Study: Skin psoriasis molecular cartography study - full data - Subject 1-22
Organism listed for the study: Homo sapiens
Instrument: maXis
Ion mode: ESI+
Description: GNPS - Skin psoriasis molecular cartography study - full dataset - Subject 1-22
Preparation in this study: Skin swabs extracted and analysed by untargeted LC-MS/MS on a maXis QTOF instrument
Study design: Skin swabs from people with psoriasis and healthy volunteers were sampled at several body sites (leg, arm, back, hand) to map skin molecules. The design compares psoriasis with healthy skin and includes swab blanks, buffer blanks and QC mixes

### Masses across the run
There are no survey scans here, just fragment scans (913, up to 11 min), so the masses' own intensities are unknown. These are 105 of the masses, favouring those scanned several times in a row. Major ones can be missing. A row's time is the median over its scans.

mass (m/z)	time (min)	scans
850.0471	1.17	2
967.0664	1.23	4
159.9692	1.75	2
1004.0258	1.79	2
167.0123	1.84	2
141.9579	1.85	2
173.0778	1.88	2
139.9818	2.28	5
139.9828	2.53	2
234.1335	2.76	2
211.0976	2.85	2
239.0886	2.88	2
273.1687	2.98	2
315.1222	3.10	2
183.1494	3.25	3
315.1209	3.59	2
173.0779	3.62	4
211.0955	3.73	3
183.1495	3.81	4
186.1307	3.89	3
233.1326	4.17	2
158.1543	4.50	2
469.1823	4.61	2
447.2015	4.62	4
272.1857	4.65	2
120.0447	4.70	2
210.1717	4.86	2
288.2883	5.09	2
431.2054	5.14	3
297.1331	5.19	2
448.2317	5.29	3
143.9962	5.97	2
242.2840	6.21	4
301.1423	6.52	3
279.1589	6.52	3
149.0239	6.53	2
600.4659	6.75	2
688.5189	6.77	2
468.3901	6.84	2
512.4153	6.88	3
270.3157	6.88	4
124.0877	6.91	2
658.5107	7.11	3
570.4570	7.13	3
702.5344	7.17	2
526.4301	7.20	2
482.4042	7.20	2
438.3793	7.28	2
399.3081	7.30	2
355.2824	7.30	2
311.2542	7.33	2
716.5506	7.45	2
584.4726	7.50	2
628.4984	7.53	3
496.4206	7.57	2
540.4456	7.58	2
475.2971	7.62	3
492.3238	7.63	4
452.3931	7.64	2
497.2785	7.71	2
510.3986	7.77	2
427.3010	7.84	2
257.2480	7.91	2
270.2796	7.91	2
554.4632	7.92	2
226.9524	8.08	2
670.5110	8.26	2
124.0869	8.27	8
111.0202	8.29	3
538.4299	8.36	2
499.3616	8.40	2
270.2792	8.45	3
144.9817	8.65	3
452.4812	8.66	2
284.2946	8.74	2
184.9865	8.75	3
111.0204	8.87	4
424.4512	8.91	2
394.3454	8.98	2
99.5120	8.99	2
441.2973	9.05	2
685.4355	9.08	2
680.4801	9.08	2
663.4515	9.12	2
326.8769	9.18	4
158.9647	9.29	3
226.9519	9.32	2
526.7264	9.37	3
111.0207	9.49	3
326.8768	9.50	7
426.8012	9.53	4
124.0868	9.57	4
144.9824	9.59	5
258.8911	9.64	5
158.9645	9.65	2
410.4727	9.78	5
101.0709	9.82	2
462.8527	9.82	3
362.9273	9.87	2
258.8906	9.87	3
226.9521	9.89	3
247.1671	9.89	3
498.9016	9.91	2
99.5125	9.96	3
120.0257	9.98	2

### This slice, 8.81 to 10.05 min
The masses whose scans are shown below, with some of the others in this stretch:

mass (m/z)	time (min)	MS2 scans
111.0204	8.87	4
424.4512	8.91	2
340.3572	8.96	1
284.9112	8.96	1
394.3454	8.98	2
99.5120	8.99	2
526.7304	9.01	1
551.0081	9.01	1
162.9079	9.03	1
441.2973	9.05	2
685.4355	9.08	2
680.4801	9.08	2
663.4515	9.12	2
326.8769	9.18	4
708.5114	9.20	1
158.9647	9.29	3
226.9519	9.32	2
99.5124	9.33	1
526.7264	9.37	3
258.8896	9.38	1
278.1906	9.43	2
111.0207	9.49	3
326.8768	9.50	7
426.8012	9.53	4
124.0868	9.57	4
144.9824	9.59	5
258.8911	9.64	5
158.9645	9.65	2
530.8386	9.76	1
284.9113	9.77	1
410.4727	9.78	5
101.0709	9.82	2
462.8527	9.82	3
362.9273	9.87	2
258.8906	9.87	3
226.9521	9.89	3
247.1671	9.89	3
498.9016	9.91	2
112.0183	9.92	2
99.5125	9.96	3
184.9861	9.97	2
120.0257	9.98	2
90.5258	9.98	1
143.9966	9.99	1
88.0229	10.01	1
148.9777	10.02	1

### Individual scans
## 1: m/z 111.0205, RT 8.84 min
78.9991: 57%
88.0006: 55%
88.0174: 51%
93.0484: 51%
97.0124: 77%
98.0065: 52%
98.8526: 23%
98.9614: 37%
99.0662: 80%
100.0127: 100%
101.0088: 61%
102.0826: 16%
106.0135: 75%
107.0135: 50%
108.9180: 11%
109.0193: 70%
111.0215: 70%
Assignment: Tentative composition C2H8O3P+. This scan alone may not settle the call. Some main peaks are unassigned, so the spectrum may be mixed.

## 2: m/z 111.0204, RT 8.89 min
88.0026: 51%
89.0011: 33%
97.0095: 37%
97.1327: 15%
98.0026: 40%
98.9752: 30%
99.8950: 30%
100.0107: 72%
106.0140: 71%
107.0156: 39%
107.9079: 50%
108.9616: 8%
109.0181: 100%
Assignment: Tentative composition C2H8O3P+. This scan alone may not settle the call. Some main peaks are unassigned, so the spectrum may be mixed.

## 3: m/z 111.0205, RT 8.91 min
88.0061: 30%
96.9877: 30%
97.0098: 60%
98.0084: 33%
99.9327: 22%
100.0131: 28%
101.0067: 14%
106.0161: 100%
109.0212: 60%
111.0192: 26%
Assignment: Tentative composition C2H8O3P+. This scan alone may not settle the call. Some main peaks are unassigned, so the spectrum may be mixed.

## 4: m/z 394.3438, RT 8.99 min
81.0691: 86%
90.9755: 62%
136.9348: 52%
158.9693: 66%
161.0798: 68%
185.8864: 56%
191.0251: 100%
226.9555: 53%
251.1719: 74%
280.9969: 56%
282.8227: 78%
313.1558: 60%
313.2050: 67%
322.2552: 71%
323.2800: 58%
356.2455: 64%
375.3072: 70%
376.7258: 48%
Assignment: Tentative composition C28H44N+. This scan alone may not settle the call. Some main peaks are unassigned, so the spectrum may be mixed.

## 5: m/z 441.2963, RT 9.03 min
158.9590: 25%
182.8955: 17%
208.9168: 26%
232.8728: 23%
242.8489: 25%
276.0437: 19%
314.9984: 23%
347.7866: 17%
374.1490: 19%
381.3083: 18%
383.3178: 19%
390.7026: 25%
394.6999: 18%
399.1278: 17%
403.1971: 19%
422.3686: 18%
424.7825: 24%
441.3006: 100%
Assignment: Tentative composition C26H42NaO4+. Another ion of the same compound would help confirm this. Some main peaks are unassigned, so the spectrum may be mixed.

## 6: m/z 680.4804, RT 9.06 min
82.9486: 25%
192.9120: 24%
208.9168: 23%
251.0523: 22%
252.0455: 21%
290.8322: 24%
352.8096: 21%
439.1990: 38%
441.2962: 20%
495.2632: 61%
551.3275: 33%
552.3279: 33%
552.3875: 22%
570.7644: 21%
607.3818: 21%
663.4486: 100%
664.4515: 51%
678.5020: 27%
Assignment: Tentative composition C42H67NO4P+. Some main peaks are unassigned, so the spectrum may be mixed.

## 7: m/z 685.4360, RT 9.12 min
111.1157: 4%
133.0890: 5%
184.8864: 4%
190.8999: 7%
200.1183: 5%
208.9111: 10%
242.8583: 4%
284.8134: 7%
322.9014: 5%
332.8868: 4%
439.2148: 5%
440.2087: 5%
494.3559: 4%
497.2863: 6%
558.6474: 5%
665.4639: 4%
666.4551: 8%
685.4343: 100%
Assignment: Composition C42H63NaO4P+; not identified further. Another ion of the same compound would help confirm this.

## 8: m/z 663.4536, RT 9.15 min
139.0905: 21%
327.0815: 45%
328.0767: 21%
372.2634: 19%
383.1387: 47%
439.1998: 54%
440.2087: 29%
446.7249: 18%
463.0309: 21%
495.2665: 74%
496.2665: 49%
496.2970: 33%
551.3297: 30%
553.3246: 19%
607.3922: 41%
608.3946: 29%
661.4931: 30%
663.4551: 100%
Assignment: Likely formula C42H63O4P ([M+H]+, ion C42H64O4P+).

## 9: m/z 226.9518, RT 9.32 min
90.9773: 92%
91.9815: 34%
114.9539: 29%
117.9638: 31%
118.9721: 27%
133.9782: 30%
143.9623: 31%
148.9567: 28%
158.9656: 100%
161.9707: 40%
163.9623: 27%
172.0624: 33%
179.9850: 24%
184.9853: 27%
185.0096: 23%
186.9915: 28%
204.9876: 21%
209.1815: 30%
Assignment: Reads as salt cluster ion. This scan alone may not settle the call. Confidence 0.77.

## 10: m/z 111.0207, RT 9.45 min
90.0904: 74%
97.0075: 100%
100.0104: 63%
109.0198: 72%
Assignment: Tentative composition C2H8O3P+. Some main peaks are unassigned, so the spectrum may be mixed.

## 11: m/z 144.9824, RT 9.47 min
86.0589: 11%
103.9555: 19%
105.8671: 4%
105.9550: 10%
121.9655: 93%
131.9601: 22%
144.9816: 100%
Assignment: Probably not a sample metabolite as such: iron adduct ion, FeC3H7NO2+. Confidence 0.95.

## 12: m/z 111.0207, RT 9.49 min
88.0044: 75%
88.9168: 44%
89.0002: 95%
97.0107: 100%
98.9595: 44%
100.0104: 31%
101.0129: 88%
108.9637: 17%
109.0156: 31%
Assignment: Tentative composition C2H8O3P+. This scan alone may not settle the call. Some main peaks are unassigned, so the spectrum may be mixed.

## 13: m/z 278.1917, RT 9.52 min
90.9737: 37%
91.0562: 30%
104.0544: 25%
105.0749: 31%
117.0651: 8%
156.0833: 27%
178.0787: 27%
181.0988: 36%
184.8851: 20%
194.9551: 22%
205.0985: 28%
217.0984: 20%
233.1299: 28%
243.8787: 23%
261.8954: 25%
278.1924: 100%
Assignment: Composition C20H24N+; not identified further. This scan alone may not settle the call. Some main peaks are unassigned, so the spectrum may be mixed.

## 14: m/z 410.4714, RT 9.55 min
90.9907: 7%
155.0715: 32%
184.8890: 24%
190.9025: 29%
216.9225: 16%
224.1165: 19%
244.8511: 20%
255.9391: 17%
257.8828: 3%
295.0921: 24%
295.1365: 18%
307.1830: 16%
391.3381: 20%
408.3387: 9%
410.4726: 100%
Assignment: Tentative composition C28H60N+. Some main peaks are unassigned, so the spectrum may be mixed.

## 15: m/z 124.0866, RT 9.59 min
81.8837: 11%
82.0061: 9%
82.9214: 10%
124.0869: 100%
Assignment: Likely formula C6H9N3 ([M+H]+, ion C6H10N3+).

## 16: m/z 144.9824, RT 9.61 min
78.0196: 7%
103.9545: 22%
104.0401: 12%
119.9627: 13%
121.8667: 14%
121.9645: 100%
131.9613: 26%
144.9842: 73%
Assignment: Probably not a sample metabolite as such: iron adduct ion, FeC3H7NO2+. Confidence 0.95.

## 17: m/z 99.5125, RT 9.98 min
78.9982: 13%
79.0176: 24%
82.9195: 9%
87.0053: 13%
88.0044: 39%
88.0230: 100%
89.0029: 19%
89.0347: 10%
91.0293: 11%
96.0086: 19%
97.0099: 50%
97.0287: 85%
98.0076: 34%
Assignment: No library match. Formula: undetermined.

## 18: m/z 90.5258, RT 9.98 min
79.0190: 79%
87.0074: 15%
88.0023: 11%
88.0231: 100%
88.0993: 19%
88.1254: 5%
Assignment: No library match. Formula: undetermined.

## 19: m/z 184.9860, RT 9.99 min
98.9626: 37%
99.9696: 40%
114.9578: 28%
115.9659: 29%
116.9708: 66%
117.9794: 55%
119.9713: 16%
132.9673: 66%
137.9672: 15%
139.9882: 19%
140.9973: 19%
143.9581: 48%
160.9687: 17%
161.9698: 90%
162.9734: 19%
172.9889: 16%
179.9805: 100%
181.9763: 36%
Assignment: Reads as inorganic or metal-containing ion. Confidence 0.80.

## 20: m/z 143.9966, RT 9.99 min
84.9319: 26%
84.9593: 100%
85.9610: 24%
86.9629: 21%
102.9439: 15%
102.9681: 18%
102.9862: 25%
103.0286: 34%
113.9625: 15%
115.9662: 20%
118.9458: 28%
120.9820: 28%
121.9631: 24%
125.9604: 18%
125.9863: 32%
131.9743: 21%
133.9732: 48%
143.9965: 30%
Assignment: Reads as inorganic or metal-containing ion. This scan alone may not settle the call. Confidence 0.68.

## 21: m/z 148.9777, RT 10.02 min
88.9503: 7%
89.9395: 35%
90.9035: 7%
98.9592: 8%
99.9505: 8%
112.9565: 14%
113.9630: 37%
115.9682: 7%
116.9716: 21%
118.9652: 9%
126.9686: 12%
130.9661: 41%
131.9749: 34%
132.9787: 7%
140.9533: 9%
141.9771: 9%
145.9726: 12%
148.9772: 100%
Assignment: Reads as inorganic or metal-containing ion. Confidence 0.80.

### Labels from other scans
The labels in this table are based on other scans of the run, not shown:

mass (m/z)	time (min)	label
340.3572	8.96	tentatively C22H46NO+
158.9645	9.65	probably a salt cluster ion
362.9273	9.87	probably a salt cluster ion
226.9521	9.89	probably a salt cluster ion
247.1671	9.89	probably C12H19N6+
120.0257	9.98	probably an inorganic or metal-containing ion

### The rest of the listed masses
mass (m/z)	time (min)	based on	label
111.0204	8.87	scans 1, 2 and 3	tentatively C2H8O3P+ (the spectrum may be mixed)
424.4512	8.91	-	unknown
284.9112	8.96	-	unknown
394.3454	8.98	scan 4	tentatively C28H44N+ (the spectrum may be mixed)
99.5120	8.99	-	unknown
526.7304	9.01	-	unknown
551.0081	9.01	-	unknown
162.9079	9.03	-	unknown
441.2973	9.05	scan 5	tentatively C26H42NaO4+ (the spectrum may be mixed)
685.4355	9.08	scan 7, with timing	probably [M+Na]+ of the molecule that gives 663.4515 (C42H63O4P)
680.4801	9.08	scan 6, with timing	probably [M+NH4]+ of the molecule that gives 663.4515 (C42H63O4P)
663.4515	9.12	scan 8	probably C42H63O4P [M+H]+
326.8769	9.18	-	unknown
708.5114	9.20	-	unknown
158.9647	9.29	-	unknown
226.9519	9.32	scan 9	probably a salt cluster ion
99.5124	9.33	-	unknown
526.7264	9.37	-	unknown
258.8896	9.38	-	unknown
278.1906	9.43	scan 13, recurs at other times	probably C20H24N+ (the spectrum may be mixed) (perhaps background, or a peak's tail)
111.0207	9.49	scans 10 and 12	tentatively C2H8O3P+ (the spectrum may be mixed)
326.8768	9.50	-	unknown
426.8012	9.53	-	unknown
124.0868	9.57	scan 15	probably C6H9N3 [M+H]+
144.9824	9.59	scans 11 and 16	probably an iron adduct ion
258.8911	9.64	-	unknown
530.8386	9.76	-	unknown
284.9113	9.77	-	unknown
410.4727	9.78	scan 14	tentatively C28H60N+ (the spectrum may be mixed)
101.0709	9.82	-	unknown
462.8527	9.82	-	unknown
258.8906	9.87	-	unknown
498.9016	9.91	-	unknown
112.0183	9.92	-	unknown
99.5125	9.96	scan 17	unknown
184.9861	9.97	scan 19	probably an inorganic or metal-containing ion
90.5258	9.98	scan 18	unknown
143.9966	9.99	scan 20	probably an inorganic or metal-containing ion
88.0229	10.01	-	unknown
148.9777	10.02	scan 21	probably an inorganic or metal-containing ion

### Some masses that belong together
- At 9.12 min, 3 masses probably come from one molecule, C42H63O4P: 663.4515 [M+H]+, 685.4355 [M+Na]+ and 680.4801 [M+NH4]+.